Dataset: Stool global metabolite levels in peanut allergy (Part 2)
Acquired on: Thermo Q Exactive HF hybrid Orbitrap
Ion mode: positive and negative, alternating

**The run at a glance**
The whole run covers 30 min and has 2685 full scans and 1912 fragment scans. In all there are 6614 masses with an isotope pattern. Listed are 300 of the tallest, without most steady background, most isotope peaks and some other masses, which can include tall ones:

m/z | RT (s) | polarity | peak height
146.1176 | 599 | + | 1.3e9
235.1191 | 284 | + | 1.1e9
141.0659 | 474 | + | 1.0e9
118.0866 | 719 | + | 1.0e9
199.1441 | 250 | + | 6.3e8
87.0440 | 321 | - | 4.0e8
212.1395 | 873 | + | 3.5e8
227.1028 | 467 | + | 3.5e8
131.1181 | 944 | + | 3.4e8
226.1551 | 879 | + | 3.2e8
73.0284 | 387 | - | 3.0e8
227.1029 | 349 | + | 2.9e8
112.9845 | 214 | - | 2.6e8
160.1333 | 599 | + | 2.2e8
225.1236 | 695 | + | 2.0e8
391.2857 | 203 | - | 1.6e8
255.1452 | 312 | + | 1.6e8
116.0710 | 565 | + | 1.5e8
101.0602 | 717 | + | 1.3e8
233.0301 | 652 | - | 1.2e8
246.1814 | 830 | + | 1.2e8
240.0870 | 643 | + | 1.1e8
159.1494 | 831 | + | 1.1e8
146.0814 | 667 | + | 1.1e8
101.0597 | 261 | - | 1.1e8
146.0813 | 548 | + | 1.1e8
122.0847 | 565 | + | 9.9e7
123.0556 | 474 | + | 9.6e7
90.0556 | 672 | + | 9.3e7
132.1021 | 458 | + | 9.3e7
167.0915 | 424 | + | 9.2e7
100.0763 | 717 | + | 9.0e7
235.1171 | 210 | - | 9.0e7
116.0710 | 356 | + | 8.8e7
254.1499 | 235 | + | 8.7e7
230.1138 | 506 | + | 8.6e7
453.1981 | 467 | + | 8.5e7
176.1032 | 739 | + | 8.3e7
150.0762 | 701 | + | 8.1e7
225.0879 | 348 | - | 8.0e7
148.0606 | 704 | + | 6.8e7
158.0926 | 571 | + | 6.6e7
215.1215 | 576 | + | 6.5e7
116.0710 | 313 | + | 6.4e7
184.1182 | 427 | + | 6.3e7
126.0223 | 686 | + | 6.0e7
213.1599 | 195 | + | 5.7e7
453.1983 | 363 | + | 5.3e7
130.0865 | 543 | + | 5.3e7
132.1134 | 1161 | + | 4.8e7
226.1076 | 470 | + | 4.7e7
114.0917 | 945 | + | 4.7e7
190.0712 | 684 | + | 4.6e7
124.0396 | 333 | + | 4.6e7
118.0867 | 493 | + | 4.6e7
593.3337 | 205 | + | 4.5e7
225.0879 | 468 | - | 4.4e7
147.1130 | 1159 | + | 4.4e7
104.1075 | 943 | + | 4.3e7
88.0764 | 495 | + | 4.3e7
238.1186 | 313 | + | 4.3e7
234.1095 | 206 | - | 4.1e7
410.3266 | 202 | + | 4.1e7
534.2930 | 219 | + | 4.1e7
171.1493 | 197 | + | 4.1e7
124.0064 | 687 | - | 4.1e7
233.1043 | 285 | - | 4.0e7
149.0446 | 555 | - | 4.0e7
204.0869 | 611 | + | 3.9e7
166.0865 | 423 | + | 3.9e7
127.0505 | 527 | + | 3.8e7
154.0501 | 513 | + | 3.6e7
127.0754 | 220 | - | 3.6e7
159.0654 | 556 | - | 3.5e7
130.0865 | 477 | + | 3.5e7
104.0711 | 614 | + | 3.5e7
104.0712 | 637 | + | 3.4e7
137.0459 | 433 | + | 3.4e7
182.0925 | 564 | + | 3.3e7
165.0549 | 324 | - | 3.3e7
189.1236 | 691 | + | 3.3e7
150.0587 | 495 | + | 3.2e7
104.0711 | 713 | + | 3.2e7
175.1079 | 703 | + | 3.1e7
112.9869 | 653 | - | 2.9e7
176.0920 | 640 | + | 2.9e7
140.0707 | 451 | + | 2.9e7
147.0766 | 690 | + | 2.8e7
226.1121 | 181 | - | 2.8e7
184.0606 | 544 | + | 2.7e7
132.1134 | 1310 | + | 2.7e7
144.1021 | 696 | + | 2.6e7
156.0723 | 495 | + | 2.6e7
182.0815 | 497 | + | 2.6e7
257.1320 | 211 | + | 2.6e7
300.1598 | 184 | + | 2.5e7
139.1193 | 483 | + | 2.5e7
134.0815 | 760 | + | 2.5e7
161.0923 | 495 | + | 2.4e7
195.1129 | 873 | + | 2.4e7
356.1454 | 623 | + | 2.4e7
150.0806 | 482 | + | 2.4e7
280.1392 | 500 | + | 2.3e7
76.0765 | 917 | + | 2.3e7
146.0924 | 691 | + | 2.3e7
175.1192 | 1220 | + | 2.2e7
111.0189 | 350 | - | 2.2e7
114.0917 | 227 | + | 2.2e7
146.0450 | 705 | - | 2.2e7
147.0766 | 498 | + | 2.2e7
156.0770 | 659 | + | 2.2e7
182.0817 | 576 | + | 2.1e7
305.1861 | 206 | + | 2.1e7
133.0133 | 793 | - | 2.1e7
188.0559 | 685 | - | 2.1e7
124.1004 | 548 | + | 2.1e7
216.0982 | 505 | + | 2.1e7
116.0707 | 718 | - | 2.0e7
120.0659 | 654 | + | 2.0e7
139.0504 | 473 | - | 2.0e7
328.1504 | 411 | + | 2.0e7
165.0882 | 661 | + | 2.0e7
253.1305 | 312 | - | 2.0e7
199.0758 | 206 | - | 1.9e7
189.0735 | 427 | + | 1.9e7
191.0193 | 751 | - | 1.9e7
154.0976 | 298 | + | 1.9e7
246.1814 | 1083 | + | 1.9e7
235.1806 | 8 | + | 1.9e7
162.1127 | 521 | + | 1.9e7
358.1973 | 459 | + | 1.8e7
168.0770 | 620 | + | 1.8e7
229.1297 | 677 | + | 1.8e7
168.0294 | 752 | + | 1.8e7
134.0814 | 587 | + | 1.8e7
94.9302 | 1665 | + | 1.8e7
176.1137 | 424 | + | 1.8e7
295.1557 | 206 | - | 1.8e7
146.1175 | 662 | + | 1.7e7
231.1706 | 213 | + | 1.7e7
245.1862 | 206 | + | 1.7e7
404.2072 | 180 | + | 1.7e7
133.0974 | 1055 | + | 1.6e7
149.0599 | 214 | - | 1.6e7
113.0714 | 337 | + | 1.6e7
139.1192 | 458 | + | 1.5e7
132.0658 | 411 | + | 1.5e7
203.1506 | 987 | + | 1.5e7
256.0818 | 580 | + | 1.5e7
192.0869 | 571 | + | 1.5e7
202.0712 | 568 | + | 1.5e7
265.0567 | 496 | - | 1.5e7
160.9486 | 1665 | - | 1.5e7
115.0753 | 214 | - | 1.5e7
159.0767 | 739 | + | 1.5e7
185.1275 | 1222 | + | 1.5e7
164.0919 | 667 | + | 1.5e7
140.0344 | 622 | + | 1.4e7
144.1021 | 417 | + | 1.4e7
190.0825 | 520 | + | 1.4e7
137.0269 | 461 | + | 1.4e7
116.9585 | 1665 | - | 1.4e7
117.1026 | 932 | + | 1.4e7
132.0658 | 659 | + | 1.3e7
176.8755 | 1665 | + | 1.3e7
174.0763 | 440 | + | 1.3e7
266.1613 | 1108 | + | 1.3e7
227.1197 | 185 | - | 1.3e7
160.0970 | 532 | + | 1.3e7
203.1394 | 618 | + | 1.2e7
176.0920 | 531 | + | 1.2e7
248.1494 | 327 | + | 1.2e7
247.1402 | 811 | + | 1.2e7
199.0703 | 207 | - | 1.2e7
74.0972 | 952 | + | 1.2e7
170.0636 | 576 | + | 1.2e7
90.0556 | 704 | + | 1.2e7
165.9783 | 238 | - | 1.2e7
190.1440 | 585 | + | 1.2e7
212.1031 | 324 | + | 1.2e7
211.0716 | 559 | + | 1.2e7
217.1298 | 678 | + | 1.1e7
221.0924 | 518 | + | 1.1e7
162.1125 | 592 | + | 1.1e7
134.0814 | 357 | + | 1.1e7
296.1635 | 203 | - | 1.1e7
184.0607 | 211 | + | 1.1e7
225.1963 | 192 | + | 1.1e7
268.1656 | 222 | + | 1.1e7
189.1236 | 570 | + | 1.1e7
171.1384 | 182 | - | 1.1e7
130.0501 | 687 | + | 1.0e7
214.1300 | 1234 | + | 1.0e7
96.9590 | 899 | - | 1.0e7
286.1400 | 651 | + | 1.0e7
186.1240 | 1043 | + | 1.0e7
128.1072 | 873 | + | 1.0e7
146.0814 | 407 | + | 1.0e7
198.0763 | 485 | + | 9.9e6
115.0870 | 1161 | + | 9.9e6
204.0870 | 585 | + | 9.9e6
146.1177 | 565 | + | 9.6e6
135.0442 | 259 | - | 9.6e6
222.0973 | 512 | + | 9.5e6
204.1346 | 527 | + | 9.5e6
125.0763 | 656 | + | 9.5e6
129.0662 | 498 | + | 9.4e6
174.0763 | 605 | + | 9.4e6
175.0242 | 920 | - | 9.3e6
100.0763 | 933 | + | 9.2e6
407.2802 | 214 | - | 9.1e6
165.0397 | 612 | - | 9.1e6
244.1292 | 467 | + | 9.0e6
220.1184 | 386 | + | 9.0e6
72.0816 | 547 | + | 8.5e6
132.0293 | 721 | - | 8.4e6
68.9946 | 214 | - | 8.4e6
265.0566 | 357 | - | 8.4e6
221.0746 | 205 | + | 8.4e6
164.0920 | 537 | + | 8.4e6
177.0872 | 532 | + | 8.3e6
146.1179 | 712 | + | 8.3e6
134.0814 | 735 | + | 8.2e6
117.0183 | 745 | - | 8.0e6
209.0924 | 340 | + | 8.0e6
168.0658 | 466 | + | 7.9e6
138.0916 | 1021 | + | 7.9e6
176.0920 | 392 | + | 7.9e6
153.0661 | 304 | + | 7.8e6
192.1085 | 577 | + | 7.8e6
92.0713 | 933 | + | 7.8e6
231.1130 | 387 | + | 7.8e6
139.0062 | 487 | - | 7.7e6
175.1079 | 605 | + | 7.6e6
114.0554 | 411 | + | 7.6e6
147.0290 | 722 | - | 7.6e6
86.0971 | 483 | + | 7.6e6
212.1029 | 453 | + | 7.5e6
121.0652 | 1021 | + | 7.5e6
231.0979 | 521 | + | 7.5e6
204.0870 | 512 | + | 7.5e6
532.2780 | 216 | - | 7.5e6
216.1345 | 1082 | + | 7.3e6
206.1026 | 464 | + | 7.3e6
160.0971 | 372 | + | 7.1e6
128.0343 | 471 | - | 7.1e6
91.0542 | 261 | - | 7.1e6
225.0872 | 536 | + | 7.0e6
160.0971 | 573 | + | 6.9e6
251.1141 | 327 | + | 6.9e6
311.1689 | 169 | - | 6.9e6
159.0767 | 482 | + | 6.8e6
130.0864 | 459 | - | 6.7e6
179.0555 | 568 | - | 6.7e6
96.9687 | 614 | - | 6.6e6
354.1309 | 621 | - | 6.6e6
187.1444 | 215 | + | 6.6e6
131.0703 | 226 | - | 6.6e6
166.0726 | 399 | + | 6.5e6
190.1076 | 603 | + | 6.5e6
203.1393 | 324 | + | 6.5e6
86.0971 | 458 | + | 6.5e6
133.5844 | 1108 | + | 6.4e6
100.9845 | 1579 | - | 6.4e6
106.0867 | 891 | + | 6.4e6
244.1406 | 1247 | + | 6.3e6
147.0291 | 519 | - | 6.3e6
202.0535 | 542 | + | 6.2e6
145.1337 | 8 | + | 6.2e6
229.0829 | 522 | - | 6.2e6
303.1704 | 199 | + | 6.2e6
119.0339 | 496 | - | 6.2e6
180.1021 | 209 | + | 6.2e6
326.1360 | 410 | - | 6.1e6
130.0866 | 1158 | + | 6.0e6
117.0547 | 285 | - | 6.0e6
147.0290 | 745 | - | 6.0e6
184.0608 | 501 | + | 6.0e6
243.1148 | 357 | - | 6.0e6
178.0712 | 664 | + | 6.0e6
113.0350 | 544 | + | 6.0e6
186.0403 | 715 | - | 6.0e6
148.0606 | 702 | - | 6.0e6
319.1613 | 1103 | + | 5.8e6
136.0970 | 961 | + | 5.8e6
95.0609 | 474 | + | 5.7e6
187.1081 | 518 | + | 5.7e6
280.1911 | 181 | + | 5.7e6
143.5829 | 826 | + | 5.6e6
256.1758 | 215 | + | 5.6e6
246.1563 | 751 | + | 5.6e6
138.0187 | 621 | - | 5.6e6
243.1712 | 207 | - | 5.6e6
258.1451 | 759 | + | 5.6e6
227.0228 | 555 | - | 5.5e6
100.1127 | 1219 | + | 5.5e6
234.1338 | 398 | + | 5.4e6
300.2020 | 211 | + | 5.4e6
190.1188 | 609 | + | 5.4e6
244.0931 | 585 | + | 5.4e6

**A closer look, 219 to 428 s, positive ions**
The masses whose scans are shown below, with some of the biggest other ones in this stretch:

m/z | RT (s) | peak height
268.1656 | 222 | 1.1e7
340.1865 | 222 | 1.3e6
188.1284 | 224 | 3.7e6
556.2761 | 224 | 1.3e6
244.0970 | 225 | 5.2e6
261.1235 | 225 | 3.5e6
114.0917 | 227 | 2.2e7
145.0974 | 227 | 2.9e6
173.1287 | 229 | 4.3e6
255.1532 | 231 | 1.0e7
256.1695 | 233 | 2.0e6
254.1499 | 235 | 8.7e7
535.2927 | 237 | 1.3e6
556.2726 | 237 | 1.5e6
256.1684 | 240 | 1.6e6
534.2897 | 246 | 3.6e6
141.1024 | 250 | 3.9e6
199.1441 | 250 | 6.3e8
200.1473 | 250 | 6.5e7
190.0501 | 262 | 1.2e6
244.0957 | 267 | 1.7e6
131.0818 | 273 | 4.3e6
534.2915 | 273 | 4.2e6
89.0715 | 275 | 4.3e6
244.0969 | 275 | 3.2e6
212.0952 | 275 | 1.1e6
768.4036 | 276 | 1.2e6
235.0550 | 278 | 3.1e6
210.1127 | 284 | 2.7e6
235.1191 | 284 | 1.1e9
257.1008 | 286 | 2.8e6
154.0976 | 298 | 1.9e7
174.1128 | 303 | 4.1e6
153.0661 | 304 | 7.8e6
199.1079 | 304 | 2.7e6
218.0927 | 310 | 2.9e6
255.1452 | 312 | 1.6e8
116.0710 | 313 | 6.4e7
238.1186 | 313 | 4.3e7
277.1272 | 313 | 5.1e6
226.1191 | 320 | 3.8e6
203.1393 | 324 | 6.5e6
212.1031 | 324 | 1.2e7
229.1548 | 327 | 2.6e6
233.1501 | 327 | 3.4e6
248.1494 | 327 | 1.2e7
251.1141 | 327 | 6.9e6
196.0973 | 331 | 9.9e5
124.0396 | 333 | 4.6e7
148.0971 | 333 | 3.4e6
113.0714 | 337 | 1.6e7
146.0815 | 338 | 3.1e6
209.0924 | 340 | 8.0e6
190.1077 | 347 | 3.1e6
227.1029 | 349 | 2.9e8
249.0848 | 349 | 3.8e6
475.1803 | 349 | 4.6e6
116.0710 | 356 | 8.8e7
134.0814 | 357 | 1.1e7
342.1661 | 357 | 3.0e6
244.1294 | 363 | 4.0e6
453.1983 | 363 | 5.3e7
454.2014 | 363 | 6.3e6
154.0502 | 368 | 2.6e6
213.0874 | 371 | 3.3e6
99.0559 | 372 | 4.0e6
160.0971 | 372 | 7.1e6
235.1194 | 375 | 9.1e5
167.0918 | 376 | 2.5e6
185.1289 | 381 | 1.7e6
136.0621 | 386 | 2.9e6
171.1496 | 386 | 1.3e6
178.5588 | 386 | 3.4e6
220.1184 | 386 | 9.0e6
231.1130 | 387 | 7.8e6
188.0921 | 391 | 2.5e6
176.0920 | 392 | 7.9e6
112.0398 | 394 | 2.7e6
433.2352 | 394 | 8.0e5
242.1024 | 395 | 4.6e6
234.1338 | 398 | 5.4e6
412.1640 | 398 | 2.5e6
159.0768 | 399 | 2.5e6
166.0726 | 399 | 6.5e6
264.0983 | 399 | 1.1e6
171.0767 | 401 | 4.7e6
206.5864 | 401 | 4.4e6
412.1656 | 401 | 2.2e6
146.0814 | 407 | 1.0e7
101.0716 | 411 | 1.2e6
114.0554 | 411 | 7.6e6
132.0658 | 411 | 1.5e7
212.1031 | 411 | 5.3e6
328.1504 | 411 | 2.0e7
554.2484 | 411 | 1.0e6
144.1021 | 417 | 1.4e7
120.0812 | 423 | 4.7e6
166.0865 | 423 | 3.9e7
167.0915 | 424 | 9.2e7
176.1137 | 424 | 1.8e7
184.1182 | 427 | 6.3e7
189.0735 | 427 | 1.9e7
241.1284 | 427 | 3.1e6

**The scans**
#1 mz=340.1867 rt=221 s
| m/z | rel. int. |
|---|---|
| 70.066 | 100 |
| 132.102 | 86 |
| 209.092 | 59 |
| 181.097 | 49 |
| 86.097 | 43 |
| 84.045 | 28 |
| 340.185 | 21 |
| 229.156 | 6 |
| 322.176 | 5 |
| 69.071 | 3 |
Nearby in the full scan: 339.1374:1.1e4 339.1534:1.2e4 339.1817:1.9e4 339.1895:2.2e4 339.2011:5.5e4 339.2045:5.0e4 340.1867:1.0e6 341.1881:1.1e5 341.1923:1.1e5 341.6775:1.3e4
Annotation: [M+H]+ of C16H25N3O5; a weak lead is CCC(C)C(NC(=O)C1CCC(=O)N1)C(=O)N1CCCC1C(=O)O or something close to it.
Structure candidates for C16H25N3O5 [M+H]+, most likely first:
CCC(C)C(NC(=O)C1CCC(=O)N1)C(=O)N1CCCC1C(=O)O, p=0.06
CC(C)CC(NC(=O)C1CCCN1C(=O)C1CCC(=O)N1)C(=O)O (in silico), p=0.03
CCC(C)C(NC(=O)C1CCCN1C(=O)C1CCC(=O)N1)C(=O)O (in silico), p=0.03
something else, p=0.88
Peaks:
m/z 70.066 C4H8N+
m/z 84.045 C4H6NO+
m/z 86.097 C5H12N+
m/z 132.102 C6H14NO2+
m/z 181.097 C9H13N2O2+
m/z 209.092 C10H13N2O3+
m/z 229.156 C11H21N2O3+
m/z 322.176 C16H24N3O4+ (loss of H2O)
m/z 340.185 C16H26N3O5+ precursor

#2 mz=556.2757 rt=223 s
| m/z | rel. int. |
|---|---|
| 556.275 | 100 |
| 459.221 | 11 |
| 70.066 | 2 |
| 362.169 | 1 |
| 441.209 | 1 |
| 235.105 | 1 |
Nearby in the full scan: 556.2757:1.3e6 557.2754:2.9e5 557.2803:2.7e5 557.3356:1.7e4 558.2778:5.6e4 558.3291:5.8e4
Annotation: Ion C26H39N5NaO7+, likely [M+Na]+ of C26H39N5O7; structure open. Another ion of the same compound would help confirm this.
Peaks:
m/z 70.066 C4H8N+
m/z 459.221 C21H32N4NaO6+ (loss of C5H7NO)
m/z 556.275 C26H39N5NaO7+ precursor

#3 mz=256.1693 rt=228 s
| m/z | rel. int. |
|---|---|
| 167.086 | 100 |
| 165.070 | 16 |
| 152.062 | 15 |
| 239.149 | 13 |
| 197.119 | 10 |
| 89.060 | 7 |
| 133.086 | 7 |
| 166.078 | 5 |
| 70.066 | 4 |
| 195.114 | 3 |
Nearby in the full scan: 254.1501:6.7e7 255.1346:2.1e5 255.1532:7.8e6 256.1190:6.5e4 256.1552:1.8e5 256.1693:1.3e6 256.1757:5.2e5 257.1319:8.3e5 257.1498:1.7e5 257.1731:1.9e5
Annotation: The ion is C17H22NO+. Class: Benzene and substituted derivatives.
Peaks:
m/z 152.062 C12H8+•
m/z 167.086 C13H11+ (loss of C4H11NO)

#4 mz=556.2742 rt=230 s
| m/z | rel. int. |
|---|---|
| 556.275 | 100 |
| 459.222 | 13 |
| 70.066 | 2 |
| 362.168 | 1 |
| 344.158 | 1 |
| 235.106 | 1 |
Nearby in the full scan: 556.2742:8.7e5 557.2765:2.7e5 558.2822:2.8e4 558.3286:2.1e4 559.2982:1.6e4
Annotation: Ion C26H39N5NaO7+, likely [M+Na]+ of C26H39N5O7; structure open. Another ion of the same compound would help confirm this.
Peaks:
m/z 70.066 C4H8N+
m/z 235.106 C10H16N2NaO3+
m/z 459.222 C21H32N4NaO6+ (loss of C5H7NO)
m/z 556.275 C26H39N5NaO7+ precursor

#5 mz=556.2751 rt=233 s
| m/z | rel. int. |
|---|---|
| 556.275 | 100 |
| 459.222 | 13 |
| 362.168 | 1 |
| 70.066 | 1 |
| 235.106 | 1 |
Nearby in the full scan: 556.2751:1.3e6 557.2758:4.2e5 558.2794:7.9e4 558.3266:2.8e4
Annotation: Ion C26H39N5NaO7+, likely [M+Na]+ of C26H39N5O7; structure open. Another ion of the same compound would help confirm this.
Peaks:
m/z 70.066 C4H8N+
m/z 235.106 C10H16N2NaO3+
m/z 362.168 C13H24N5O7+
m/z 459.222 C21H32N4NaO6+ (loss of C5H7NO)
m/z 556.275 C26H39N5NaO7+ precursor

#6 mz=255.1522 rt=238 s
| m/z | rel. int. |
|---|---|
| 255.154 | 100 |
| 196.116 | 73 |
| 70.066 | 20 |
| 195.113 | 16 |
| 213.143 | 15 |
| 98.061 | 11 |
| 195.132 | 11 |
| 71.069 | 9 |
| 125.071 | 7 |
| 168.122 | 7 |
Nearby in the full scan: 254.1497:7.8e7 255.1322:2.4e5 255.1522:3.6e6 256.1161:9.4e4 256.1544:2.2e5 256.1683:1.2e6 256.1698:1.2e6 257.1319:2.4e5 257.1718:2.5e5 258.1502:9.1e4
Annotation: Mass differences fit C2H2O to 213.143. Ranked ion formulas (unconfirmed): C13H23N2OS+, score 0.68. Top candidate: [M+H]+ of C13H22N2OS. Under C13H23N2OS+: assigned ions: 213.143 C11H21N2S+, 196.116 C11H18NS+, 125.071 C6H9N2O+, 98.061 C5H8NO+, 70.066 C4H8N+.

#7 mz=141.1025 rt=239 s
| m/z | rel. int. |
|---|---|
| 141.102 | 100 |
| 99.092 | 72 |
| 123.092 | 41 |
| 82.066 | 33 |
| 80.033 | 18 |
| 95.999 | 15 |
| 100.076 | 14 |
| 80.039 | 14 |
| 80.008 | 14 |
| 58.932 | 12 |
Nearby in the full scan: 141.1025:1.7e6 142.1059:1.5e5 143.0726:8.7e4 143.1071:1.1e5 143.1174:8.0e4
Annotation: Best ion formula, uncertain: C7H13N2O+.
Structure candidates for C7H12N2O [M+H]+, most likely first:
3,9-diazabicyclo[4.2.1]nonan-4-one, O=C1CC2CCC(CN1)N2, p=0.04
N-[(Z)-2-methylbut-2-enimidoyl]acetamide, CC=C(C)C(=N)NC(C)=O, p=0.03
CC1=NCCN=C1C(C)O (in silico), p=0.03
something else, p=0.90
Peaks:
m/z 82.066 C5H8N+ (loss of C2H5NO)
m/z 99.092 C5H11N2+ (loss of C2H2O)
m/z 100.076 C5H10NO+ (loss of C2H3N)
m/z 123.092 C7H11N2+ (loss of H2O)
m/z 141.102 C7H13N2O+ precursor

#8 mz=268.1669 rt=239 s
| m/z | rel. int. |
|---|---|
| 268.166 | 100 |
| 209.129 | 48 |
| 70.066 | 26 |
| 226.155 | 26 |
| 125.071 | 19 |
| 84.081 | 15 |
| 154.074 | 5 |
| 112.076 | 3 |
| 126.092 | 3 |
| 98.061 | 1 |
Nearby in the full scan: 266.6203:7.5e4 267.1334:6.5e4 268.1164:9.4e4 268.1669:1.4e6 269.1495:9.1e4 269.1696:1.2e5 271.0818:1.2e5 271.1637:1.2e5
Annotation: Ion C13H22N3O3+, likely [M+H]+ of C13H21N3O3; structure open. Class: Carboxylic acids and derivatives.
Structure candidates for C13H21N3O3 [M+H]+, most likely first:
CC(=O)NCCCCC1NC(=O)C2CCCN2C1=O (in silico), p=0.21
something else, p=0.79
Peaks:
m/z 70.066 C4H8N+
m/z 84.081 C5H10N+
m/z 112.076 C6H10NO+
m/z 125.071 C6H9N2O+
m/z 126.092 C7H12NO+
m/z 154.074 C7H10N2O2+•
m/z 209.129 C11H17N2O2+ (loss of C2H5NO)
m/z 226.155 C11H20N3O2+ (loss of C2H2O)
m/z 268.166 C13H22N3O3+ precursor

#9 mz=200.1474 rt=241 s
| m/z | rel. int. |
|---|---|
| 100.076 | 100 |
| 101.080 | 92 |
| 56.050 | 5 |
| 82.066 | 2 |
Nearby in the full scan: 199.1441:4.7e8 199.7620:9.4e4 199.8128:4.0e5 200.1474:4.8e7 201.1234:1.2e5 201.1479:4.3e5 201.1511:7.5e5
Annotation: The ion is C10H19N2O2+. What was isolated is the M+1 isotope of that ion.

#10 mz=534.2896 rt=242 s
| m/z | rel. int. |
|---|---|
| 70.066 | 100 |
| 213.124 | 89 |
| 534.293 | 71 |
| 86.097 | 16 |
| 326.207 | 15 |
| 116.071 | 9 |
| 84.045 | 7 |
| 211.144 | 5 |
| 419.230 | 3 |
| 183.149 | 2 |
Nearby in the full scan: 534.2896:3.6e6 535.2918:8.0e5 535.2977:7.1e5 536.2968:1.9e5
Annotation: Ion C26H40N5O7+, likely [M+H]+ of C26H39N5O7; structure open.
Peaks:
m/z 70.066 C4H8N+
m/z 84.045 C4H6NO+
m/z 86.097 C5H12N+
m/z 116.071 C5H10NO2+
m/z 211.144 C11H19N2O2+
m/z 213.124 C10H17N2O3+
m/z 326.207 C16H28N3O4+
m/z 534.293 C26H40N5O7+ precursor

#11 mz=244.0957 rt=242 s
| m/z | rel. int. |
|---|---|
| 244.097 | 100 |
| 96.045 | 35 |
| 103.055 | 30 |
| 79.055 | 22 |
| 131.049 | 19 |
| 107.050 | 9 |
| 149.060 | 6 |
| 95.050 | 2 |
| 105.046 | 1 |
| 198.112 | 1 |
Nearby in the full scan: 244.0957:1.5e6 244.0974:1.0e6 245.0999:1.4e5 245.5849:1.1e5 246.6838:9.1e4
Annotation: The ion is C14H14NO3+. Class: Phenylpropanoic acids.
Peaks:
m/z 79.055 C6H7+
m/z 95.050 C6H7O+
m/z 96.045 C5H6NO+
m/z 103.055 C8H7+
m/z 107.050 C7H7O+
m/z 131.049 C9H7O+
m/z 149.060 C9H9O2+ (loss of C5H5NO)
m/z 244.097 C14H14NO3+ precursor

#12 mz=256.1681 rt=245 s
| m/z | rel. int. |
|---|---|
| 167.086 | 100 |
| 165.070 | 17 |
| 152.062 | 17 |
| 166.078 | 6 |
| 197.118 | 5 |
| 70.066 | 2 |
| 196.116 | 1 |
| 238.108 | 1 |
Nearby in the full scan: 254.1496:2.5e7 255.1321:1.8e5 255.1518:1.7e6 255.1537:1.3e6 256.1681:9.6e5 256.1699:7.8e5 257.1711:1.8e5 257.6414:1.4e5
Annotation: The ion is C17H22NO+. Class: Benzene and substituted derivatives.
Peaks:
m/z 152.062 C12H8+•
m/z 167.086 C13H11+ (loss of C4H11NO)

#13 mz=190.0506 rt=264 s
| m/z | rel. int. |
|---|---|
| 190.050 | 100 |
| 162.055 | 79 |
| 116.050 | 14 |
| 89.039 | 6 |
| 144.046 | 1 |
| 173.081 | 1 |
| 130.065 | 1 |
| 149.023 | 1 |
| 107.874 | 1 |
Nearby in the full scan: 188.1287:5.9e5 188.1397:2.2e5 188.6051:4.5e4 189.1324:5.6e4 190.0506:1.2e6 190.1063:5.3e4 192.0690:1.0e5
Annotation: [M+H]+ of C10H7NO3, probably Kynurenic acid, O=C(O)c1cc(=O)c2ccccc2[nH]1.
Structure candidates for C10H7NO3 [M+H]+, most likely first:
Kynurenic acid, O=C(O)c1cc(=O)c2ccccc2[nH]1, p=0.81
8-hydroxy-2-quinolinecarboxylic acid, O=C(O)c1ccc2cccc(O)c2n1, p=0.03
something else, p=0.16
Peaks:
m/z 89.039 C7H5+
m/z 116.050 C8H6N+ (loss of C2H2O3)
m/z 162.055 C9H8NO2+ (loss of CO)
m/z 190.050 C10H8NO3+ precursor

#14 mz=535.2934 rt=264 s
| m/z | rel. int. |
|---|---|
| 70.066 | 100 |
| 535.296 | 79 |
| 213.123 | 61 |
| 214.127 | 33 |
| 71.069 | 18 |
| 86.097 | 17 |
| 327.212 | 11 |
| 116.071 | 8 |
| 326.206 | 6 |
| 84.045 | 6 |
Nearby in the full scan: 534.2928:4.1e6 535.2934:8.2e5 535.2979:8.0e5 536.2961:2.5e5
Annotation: Ion C26H40N5O7+, likely [M+H]+ of C26H39N5O7; structure open. What was isolated is the M+1 isotope of that ion.

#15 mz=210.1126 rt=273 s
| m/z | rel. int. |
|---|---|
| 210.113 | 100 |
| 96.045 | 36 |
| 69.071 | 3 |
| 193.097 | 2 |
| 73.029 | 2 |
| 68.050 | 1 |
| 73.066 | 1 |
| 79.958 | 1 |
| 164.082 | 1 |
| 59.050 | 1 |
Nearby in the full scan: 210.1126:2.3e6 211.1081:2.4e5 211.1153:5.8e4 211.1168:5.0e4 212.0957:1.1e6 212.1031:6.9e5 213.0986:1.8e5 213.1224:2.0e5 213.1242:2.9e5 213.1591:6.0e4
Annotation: Ranked ion formulas (unconfirmed): C11H16NO3+, score 0.62. Top candidate: [M+H]+ of C11H15NO3. Under C11H16NO3+: assigned product ions: 96.045 C5H6NO+, 73.029 C3H5O2+, 69.071 C5H9+.

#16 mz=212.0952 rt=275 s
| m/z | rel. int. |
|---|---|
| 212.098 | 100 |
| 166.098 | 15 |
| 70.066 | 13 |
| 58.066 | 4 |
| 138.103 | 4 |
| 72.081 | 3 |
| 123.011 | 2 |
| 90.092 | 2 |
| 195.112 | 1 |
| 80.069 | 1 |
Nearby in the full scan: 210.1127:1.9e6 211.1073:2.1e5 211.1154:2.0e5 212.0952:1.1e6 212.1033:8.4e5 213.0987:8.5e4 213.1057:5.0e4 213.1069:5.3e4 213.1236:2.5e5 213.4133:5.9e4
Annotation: Low-mass fragments fit 138.103 C7H12N3+, 90.092 C4H12NO+, 72.081 C4H10N+, 70.066 C4H8N+.

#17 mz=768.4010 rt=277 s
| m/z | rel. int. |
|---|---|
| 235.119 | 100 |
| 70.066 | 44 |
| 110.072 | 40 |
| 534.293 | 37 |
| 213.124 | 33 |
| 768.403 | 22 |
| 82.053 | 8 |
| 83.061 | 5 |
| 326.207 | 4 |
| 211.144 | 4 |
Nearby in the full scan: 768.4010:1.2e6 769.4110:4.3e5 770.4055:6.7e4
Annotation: Low-mass fragments fit 83.061 C4H7N2+, 70.066 C4H8N+.

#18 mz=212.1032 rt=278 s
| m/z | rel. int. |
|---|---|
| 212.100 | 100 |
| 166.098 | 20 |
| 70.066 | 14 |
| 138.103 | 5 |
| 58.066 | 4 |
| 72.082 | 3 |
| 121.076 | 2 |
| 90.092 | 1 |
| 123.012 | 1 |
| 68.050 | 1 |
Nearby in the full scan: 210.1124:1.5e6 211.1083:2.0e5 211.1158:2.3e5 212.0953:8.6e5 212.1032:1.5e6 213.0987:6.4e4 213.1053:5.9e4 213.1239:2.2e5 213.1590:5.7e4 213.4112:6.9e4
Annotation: Mass differences fit CH2O2 to 166.098, C2H2O3 to 138.103. Ranked ion formulas (unconfirmed): C9H14N3O3+, score 0.95. Top candidate: [M+H]+ of C9H13N3O3. Under C9H14N3O3+: fragments: 166.098 C8H12N3O+, 138.103 C7H12N3+, 121.076 C7H9N2+, 72.082 C4H10N+, 70.066 C4H8N+, 68.050 C4H6N+, 58.066 C3H8N+.

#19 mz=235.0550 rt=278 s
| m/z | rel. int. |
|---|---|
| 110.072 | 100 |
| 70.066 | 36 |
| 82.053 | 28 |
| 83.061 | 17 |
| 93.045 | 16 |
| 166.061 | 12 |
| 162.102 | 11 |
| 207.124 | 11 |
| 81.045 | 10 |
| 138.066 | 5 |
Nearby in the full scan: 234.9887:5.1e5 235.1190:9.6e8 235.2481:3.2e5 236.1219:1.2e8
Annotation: Low-mass fragments fit 93.045 C5H5N2+, 83.061 C4H7N2+, 81.045 C4H5N2+, 70.066 C4H8N+. The spectrum may be mixed.

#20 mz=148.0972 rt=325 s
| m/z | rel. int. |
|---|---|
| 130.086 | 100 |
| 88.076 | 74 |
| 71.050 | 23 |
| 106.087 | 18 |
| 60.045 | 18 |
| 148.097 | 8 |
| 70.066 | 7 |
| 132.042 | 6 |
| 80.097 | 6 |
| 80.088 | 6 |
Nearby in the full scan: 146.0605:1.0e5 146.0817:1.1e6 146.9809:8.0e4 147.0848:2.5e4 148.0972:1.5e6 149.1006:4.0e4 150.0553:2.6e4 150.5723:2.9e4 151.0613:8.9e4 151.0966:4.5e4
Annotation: The ion is C6H14NO3+. A better scan would help confirm this.
Peaks:
m/z 60.045 C2H6NO+ (loss of C4H8O2)
m/z 70.066 C4H8N+ (loss of C2H6O3)
m/z 71.050 C4H7O+ (loss of C2H7NO2)
m/z 88.076 C4H10NO+ (loss of C2H4O2)
m/z 106.087 C4H12NO2+ (loss of C2H2O)
m/z 130.086 C6H12NO2+ (loss of H2O)
m/z 148.097 C6H14NO3+ precursor

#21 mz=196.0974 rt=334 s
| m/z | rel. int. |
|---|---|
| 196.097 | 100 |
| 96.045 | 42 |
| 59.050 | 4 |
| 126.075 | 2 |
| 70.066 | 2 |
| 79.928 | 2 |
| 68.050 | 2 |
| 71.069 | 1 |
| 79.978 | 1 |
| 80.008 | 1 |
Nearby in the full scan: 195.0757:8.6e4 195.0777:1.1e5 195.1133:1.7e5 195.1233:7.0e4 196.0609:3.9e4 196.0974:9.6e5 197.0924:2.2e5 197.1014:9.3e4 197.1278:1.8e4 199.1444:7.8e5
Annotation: The ion is C10H14NO3+. A better scan would help confirm this.
Peaks:
m/z 59.050 C3H7O+
m/z 96.045 C5H6NO+
m/z 196.097 C10H14NO3+ precursor

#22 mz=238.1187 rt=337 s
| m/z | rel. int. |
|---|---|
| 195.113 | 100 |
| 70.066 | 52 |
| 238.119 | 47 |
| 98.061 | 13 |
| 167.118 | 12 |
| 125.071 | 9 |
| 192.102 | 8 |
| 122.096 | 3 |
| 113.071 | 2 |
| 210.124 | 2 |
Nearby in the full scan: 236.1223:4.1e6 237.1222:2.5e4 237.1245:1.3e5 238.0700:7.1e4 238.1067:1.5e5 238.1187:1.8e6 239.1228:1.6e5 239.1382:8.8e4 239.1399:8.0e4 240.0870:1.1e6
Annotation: The ion is C11H16N3O3+.
Peaks:
m/z 70.066 C4H8N+
m/z 98.061 C5H8NO+
m/z 125.071 C6H9N2O+
m/z 167.118 C9H15N2O+ (loss of C2HNO2)
m/z 195.113 C10H15N2O2+ (loss of HNCO)
m/z 238.119 C11H16N3O3+ precursor

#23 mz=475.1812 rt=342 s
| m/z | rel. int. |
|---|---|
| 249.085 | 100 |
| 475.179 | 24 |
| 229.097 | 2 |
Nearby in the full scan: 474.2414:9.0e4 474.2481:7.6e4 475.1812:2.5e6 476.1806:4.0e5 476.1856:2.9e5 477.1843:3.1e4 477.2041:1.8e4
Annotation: The ion is C20H28N4NaO8+. Another ion of the same compound would help confirm this.

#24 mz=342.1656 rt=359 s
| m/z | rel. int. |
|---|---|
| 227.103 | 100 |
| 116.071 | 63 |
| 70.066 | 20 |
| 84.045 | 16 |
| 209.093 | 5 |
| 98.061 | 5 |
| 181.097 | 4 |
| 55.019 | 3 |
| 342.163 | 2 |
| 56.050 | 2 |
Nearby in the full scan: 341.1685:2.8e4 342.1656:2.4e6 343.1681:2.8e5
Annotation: Ion C15H24N3O6+, likely [M+H]+ of C15H23N3O6; structure open. Class: Carboxylic acids and derivatives.
Structure candidates for C15H23N3O6 [M+H]+, most likely first:
NC(CCC(=O)N1CCCC1C(=O)O)C(=O)N1CCCC1C(=O)O (in silico), p=0.13
Pro-Glu-Pro, O=C(O)CCC(NC(=O)C1CCCN1)C(=O)N1CCCC1C(=O)O, p=0.07
Glu-Pro-Pro, NC(CCC(=O)O)C(=O)N1CCCC1C(=O)N1CCCC1C(=O)O, p=0.06
NC(CCC(=O)N1CCCC1C(=O)N1CCCC1C(=O)O)C(=O)O (in silico), p=0.03
something else, p=0.71
Peaks:
m/z 70.066 C4H8N+
m/z 84.045 C4H6NO+
m/z 98.061 C5H8NO+
m/z 116.071 C5H10NO2+
m/z 209.093 C10H13N2O3+
m/z 227.103 C10H15N2O4+
m/z 342.163 C15H24N3O6+ precursor

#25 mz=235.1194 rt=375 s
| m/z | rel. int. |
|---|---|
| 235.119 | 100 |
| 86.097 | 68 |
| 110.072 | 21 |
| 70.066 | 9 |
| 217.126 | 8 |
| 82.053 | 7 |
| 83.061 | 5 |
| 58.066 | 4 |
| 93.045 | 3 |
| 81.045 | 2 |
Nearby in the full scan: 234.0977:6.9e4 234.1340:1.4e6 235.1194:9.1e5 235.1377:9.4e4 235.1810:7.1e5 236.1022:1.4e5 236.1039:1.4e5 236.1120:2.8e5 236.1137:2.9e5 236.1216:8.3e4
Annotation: Likely Cyclo(his-pro), O=C1C(Cc2cnc[nH]2)N=C(O)C2CCCN12 or a close isomer (C11H14N4O2, [M+H]+). Class: Carboxylic acids and derivatives. The spectrum may be mixed.
Structure candidates for C11H14N4O2 [M+H]+, most likely first:
Cyclo(his-pro), O=C1C(Cc2cnc[nH]2)N=C(O)C2CCCN12, p=0.41
O=C1NC(Cc2ncc[nH]2)C(=O)N2CCCC12, p=0.04
something else, p=0.55
Peaks:
m/z 58.066 C3H8N+
m/z 70.066 C4H8N+
m/z 83.061 C4H7N2+
m/z 86.097 C5H12N+
m/z 93.045 C5H5N2+
m/z 110.072 C5H8N3+
m/z 235.119 C11H15N4O2+ precursor

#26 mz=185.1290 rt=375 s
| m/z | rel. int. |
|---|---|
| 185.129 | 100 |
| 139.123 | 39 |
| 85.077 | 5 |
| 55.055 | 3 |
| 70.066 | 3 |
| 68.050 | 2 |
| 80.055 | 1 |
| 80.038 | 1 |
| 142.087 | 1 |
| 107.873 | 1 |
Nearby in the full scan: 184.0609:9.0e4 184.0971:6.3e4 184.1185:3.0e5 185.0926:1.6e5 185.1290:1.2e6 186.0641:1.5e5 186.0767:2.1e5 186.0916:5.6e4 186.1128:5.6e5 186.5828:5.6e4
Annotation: Ion C9H17N2O2+, likely [M+H]+ of C9H16N2O2; structure open. Class: Carboxylic acids and derivatives.
Structure candidates for C9H16N2O2 [M+H]+, most likely first:
2-(3-cyanopropylamino)-3-methylbutanoic acid, CC(C)C(NCCCC#N)C(=O)O, p=0.46
something else, p=0.54
Peaks:
m/z 55.055 C4H7+
m/z 68.050 C4H6N+
m/z 70.066 C4H8N+
m/z 85.077 C4H9N2+
m/z 139.123 C8H15N2+ (loss of CH2O2)
m/z 185.129 C9H17N2O2+ precursor

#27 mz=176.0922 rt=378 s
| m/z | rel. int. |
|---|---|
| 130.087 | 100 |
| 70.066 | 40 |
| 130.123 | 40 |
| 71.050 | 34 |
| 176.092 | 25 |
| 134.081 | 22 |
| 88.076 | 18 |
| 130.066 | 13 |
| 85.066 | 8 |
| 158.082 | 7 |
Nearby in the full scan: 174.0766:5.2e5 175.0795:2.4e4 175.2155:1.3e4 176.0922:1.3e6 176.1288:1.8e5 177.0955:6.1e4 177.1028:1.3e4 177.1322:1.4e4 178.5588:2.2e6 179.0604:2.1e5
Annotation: Ion C7H14NO4+, likely [M+H]+ of C7H13NO4; structure open. Class: Carboxylic acids and derivatives.
Peaks:
m/z 70.066 C4H8N+
m/z 71.050 C4H7O+
m/z 85.066 C5H9O+ (loss of C2H5NO3)
m/z 88.076 C4H10NO+ (loss of C3H4O3)
m/z 130.087 C6H12NO2+ (loss of CH2O2)
m/z 134.081 C5H12NO3+ (loss of C2H2O)
m/z 158.082 C7H12NO3+ (loss of H2O)
m/z 176.092 C7H14NO4+ precursor

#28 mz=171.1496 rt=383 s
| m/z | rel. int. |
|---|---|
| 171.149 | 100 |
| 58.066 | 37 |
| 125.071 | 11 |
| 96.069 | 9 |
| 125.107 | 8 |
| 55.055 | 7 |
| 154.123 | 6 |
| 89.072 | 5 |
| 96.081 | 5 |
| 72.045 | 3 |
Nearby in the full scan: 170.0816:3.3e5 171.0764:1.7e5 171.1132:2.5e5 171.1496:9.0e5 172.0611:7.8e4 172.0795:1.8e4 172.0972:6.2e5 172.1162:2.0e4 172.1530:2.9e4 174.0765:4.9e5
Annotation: Ion C9H19N2O+, likely [M+H]+ of C9H18N2O; structure open.
Peaks:
m/z 55.055 C4H7+
m/z 58.066 C3H8N+
m/z 72.045 C3H6NO+ (loss of C6H13N)
m/z 89.072 C3H9N2O+ (loss of C6H10)
m/z 96.081 C6H10N+ (loss of C3H9NO)
m/z 125.107 C7H13N2+ (loss of C2H6O)
m/z 154.123 C9H16NO+ (loss of NH3)
m/z 171.149 C9H19N2O+ precursor

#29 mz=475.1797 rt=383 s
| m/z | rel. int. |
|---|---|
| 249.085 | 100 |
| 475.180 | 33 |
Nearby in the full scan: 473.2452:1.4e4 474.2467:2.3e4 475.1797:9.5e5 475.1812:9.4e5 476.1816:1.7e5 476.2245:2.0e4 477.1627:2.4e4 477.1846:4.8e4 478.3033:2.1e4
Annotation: Best ion formula, uncertain: C20H28N4NaO8+. Another ion of the same compound would help confirm this.
Peaks:
m/z 249.085 C10H14N2NaO4+
m/z 475.180 C20H28N4NaO8+ precursor

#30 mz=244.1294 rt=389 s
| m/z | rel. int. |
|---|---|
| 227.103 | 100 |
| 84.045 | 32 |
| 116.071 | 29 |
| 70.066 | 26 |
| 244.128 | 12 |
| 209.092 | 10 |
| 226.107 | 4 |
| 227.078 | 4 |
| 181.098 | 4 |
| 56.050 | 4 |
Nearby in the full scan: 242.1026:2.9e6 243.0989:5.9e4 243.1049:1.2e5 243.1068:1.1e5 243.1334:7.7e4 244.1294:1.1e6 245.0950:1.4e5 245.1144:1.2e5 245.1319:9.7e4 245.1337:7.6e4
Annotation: The ion is C10H18N3O4+. Class: Carboxylic acids and derivatives.
Structure candidates, most likely first:
glutaminylproline, NC(=O)CCC(N)C(=O)N1CCCC1C(=O)O as [M+H]+, p=0.18
PyroGlu-Pro, O=C1CCC(C(=O)N2CCCC2C(=O)O)N1 as [M+NH4]+, p=0.09
something else, p=0.73
Peaks:
m/z 70.066 C4H8N+
m/z 84.045 C4H6NO+
m/z 116.071 C5H10NO2+
m/z 209.092 C10H13N2O3+ (loss of H2O + NH3)
m/z 227.103 C10H15N2O4+ (loss of NH3)
m/z 244.128 C10H18N3O4+ precursor

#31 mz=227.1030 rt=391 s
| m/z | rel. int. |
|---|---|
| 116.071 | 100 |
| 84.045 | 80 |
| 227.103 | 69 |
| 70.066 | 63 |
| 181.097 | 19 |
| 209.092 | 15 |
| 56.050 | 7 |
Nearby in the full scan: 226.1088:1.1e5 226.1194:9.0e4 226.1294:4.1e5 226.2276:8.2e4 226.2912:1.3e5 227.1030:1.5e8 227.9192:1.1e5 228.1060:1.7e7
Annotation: C10H14N2O4, seen as [M+H]+. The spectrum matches PyroGlu-Pro, O=C1CCC(C(=O)N2CCCC2C(=O)O)N1 (MSI level 2). No standard was run, so an isomer is possible. (Carboxylic acids and derivatives).
Peaks:
m/z 56.050 C3H6N+
m/z 70.066 C4H8N+ pyrrolinium (proline/pyrrolidine immonium)
m/z 84.045 C4H6NO+
m/z 116.071 C5H10NO2+
m/z 181.097 C9H13N2O2+ (loss of CH2O2)
m/z 209.092 C10H13N2O3+ (loss of H2O)
m/z 227.103 C10H15N2O4+ precursor

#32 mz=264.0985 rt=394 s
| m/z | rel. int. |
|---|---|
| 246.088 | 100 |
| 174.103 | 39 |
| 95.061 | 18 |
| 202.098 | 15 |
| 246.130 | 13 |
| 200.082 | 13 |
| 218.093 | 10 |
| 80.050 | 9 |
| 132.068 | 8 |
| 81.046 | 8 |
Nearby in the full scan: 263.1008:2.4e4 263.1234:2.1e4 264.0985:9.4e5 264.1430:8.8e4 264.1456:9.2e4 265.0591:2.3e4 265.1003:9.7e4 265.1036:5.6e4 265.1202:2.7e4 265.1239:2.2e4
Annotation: Ion C12H14N3O4+, likely [M+H]+ of C12H13N3O4; structure open.
Structure candidates for C12H13N3O4 [M+H]+, most likely first:
O=Cc1ccc(CO)n1C(Cc1cnc[nH]1)C(=O)O (in silico), p=0.15
something else, p=0.85
Peaks:
m/z 80.050 C5H6N+
m/z 81.046 C4H5N2+
m/z 95.061 C5H7N2+
m/z 174.103 C10H12N3+ (loss of C2H2O4)
m/z 200.082 C11H10N3O+ (loss of CH2O2 + H2O)
m/z 202.098 C11H12N3O+ (loss of CH2O3)
m/z 218.093 C11H12N3O2+ (loss of CH2O2)
m/z 246.088 C12H12N3O3+ (loss of H2O)

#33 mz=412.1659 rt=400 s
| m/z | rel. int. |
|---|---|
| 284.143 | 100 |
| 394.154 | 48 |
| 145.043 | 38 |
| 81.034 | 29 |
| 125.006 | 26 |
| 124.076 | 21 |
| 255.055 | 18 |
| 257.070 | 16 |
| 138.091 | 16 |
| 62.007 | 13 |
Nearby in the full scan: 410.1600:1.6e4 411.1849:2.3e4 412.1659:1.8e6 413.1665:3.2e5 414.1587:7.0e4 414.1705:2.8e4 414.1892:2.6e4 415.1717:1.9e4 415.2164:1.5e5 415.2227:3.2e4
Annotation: Low-mass fragments fit 124.076 C7H10NO+, 81.034 C5H5O+.

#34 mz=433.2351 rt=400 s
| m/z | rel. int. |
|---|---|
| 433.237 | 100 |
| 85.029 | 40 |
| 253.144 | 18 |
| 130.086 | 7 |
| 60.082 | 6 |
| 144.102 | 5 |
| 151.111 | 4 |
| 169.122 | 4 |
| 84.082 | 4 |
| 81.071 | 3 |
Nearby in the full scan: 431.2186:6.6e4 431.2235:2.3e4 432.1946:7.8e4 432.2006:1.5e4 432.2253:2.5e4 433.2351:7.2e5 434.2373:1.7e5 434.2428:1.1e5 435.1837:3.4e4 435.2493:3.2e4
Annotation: Ion C20H37N2O6S+, likely [M+H]+ of C20H36N2O6S; structure open.
Structure candidates for C20H36N2O6S [M+H]+, most likely first:
CCCCCC=CC(CC(=O)OC(CC(=O)[O-])C[N+](C)(C)C)SCC(N)C(=O)O (in silico), p=0.14
CCCCCC=CC(CC(=O)OC(CCC(=O)[O-])[N+](C)(C)C)SCC(N)C(=O)O (in silico), p=0.03
something else, p=0.83
Peaks:
m/z 60.082 C3H10N+
m/z 81.071 C6H9+
m/z 84.082 C5H10N+
m/z 85.029 C4H5O2+
m/z 130.086 C6H12NO2+
m/z 144.102 C7H14NO2+
m/z 151.111 C10H15O+
m/z 169.122 C10H17O2+
m/z 253.144 C14H21O4+
m/z 433.237 C20H37N2O6S+ precursor

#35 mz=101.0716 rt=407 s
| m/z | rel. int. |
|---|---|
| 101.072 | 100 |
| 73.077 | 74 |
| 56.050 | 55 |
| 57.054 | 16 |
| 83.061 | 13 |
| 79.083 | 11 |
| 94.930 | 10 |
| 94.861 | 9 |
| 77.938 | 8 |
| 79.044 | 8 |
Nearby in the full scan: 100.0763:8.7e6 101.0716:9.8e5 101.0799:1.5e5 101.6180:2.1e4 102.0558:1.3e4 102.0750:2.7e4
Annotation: Mass differences fit H2O to 83.061, CO to 73.077, CH3NO to 56.050. Low-mass fragments fit 83.061 C4H7N2+, 73.077 C3H9N2+, 56.050 C3H6N+.

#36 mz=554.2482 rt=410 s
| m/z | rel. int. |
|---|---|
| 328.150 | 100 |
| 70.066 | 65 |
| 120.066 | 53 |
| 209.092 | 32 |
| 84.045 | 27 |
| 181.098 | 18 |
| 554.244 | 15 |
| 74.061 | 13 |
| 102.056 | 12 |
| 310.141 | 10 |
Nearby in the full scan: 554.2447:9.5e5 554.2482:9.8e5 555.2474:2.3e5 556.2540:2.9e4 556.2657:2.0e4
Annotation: Ion C24H36N5O10+, likely [M+H]+ of C24H35N5O10; structure open. Class: Polypeptides. The spectrum may be mixed.
Structure candidates for C24H35N5O10 [M+H]+, most likely first:
CC(O)C(NC(=O)C(CCC(=O)O)NC(=O)C1CCCN1C(=O)C1CCC(=O)N1)C(=O)N1CCCC1C(=O)O (in silico), p=0.11
something else, p=0.89
Peaks:
m/z 70.066 C4H8N+
m/z 74.061 C3H8NO+
m/z 84.045 C4H6NO+
m/z 102.056 C4H8NO2+
m/z 120.066 C4H10NO3+
m/z 181.098 C9H13N2O2+
m/z 209.092 C10H13N2O3+
m/z 310.141 C14H20N3O5+
m/z 328.150 C14H22N3O6+
m/z 554.244 C24H36N5O10+ precursor

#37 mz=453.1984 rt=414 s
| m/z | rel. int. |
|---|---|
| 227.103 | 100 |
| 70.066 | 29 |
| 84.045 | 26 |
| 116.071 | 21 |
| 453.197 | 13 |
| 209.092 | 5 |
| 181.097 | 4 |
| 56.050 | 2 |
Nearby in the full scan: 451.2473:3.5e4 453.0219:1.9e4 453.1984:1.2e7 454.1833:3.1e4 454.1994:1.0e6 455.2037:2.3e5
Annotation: The ion is C20H29N4O8+.
Peaks:
m/z 70.066 C4H8N+
m/z 84.045 C4H6NO+
m/z 116.071 C5H10NO2+
m/z 209.092 C10H13N2O3+
m/z 227.103 C10H15N2O4+
m/z 453.197 C20H29N4O8+ precursor

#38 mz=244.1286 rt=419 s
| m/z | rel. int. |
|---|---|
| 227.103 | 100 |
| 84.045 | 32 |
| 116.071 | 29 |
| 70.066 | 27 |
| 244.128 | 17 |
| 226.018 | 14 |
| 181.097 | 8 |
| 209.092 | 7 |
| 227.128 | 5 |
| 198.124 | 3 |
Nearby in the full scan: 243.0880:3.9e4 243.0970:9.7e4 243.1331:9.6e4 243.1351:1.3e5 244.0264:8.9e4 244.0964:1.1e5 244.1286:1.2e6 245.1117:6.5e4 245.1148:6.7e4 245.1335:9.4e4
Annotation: The ion is C10H18N3O4+. Class: Carboxylic acids and derivatives.
Structure candidates, most likely first:
glutaminylproline, NC(=O)CCC(N)C(=O)N1CCCC1C(=O)O as [M+H]+, p=0.18
PyroGlu-Pro, O=C1CCC(C(=O)N2CCCC2C(=O)O)N1 as [M+NH4]+, p=0.09
something else, p=0.73
Peaks:
m/z 70.066 C4H8N+
m/z 84.045 C4H6NO+
m/z 116.071 C5H10NO2+
m/z 181.097 C9H13N2O2+ (loss of CH5NO2)
m/z 209.092 C10H13N2O3+ (loss of H2O + NH3)
m/z 227.103 C10H15N2O4+ (loss of NH3)
m/z 244.128 C10H18N3O4+ precursor

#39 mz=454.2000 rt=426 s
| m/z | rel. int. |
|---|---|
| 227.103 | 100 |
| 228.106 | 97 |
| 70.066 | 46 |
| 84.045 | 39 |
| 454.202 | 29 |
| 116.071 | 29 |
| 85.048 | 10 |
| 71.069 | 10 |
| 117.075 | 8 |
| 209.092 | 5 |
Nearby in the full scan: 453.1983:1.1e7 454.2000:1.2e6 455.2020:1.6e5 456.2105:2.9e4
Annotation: Best ion formula, uncertain: C20H29N4O8+. What was isolated is the M+1 isotope of that ion.

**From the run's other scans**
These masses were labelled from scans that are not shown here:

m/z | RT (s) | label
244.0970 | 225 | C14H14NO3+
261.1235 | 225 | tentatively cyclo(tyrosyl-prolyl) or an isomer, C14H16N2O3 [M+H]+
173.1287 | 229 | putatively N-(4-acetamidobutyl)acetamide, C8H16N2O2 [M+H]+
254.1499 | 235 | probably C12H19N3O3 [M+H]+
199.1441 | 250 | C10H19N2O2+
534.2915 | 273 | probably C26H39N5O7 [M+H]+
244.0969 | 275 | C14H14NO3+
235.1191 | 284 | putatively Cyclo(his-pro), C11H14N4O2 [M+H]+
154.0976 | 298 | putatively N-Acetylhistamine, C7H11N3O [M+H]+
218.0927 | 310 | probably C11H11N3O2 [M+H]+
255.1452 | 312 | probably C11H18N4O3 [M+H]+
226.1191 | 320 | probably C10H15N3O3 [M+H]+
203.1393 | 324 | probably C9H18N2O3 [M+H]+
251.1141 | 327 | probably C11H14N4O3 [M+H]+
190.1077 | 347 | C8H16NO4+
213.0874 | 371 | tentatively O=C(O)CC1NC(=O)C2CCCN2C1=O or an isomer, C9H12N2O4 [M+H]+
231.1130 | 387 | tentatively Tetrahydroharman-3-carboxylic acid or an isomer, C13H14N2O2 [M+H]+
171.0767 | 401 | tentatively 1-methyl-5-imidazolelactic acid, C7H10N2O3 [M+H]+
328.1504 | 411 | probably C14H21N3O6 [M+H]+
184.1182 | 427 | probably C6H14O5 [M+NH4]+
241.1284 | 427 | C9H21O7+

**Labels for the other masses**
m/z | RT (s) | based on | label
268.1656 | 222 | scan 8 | probably C13H21N3O3 [M+H]+
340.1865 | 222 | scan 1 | tentatively CCC(C)C(NC(=O)C1CCC(=O)N1)C(=O)N1CCCC1C(=O)O or an isomer, C16H25N3O5 [M+H]+
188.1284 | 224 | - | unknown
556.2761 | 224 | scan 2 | probably C26H39N5O7 [M+Na]+
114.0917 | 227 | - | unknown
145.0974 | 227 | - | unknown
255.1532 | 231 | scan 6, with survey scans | probably an isotope peak of 254.1499
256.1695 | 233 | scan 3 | C17H22NO+
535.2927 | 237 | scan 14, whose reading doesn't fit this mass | unknown
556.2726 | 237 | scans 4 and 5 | probably C26H39N5O7 [M+Na]+
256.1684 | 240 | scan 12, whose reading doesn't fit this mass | unknown
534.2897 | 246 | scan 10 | probably C26H39N5O7 [M+H]+
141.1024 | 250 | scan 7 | tentatively C7H13N2O+
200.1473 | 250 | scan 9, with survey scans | probably an isotope peak of 199.1441
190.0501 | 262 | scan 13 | likely Kynurenic acid, C10H7NO3 [M+H]+
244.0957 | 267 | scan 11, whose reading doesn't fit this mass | unknown
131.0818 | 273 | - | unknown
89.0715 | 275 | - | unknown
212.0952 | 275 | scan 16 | unknown
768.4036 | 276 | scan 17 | unknown
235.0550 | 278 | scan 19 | unknown
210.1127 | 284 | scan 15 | unknown
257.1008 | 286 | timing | probably [M+Na]+ of the molecule that gives 235.1191 (putatively Cyclo(his-pro))
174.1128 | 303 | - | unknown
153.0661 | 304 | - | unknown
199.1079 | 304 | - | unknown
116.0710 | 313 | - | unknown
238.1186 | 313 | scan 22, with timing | probably [M+H-NH3]+ of the molecule that gives 255.1452 (C11H18N4O3)
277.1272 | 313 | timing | probably [M+Na]+ of the molecule that gives 255.1452 (C11H18N4O3)
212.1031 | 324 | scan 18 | unknown
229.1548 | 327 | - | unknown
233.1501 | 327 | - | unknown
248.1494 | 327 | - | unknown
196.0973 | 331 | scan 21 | probably C10H14NO3+
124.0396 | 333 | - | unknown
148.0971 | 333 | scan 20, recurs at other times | probably C6H14NO3+ (perhaps background, or a peak's tail)
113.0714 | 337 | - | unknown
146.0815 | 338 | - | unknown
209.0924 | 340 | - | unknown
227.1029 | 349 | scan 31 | putatively PyroGlu-Pro, C10H14N2O4 [M+H]+
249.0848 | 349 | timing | probably [M+Na]+ of the molecule that gives 227.1029 (putatively PyroGlu-Pro)
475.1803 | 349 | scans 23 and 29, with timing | probably [2M+Na]+ of the molecule that gives 227.1029 (putatively PyroGlu-Pro)
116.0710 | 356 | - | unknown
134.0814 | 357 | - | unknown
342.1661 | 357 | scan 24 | probably C15H23N3O6 [M+H]+
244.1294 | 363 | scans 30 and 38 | C10H18N3O4+
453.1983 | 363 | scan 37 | C20H29N4O8+
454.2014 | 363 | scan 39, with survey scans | probably an isotope peak of 453.1983
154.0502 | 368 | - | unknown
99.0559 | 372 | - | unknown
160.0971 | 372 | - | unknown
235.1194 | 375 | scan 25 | likely Cyclo(his-pro) or an isomer, C11H14N4O2 [M+H]+ (the spectrum may be mixed)
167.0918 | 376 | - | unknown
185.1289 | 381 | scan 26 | probably C9H16N2O2 [M+H]+
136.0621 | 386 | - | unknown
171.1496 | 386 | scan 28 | probably C9H18N2O [M+H]+
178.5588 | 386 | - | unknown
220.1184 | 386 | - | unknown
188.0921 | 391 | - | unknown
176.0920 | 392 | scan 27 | probably C7H13NO4 [M+H]+
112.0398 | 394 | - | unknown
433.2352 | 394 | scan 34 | probably C20H36N2O6S [M+H]+
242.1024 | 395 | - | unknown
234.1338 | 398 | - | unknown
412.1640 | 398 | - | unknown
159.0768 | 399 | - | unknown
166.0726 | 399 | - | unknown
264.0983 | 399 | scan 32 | probably C12H13N3O4 [M+H]+
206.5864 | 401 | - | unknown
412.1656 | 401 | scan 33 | unknown
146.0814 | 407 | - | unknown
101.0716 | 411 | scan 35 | unknown
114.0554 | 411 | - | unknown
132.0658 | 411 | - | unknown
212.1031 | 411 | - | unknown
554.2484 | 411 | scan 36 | probably C24H35N5O10 [M+H]+ (the spectrum may be mixed)
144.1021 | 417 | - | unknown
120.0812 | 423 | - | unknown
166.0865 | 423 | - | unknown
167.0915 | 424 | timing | probably [M+H]+ of the molecule that gives 184.1182 (C6H14O5)
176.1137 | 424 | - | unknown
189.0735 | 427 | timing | probably [M+Na]+ of the molecule that gives 184.1182 (C6H14O5)

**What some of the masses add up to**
- At 284 s, 2 masses probably come from one molecule, putatively Cyclo(his-pro) (C11H14N4O2): 235.1191 [M+H]+ and 257.1008 [M+Na]+.
- At 312 s, 3 masses probably come from one molecule, C11H18N4O3: 255.1452 [M+H]+, 277.1272 [M+Na]+ and 238.1186 [M+H-NH3]+.
- At 349 s, 3 masses probably come from one molecule, putatively PyroGlu-Pro (C10H14N2O4): 227.1029 [M+H]+, 249.0848 [M+Na]+ and 475.1803 [2M+Na]+.
- At 427 s, 3 masses probably come from one molecule, C6H14O5: 184.1182 [M+NH4]+, 167.0915 [M+H]+ and 189.0735 [M+Na]+.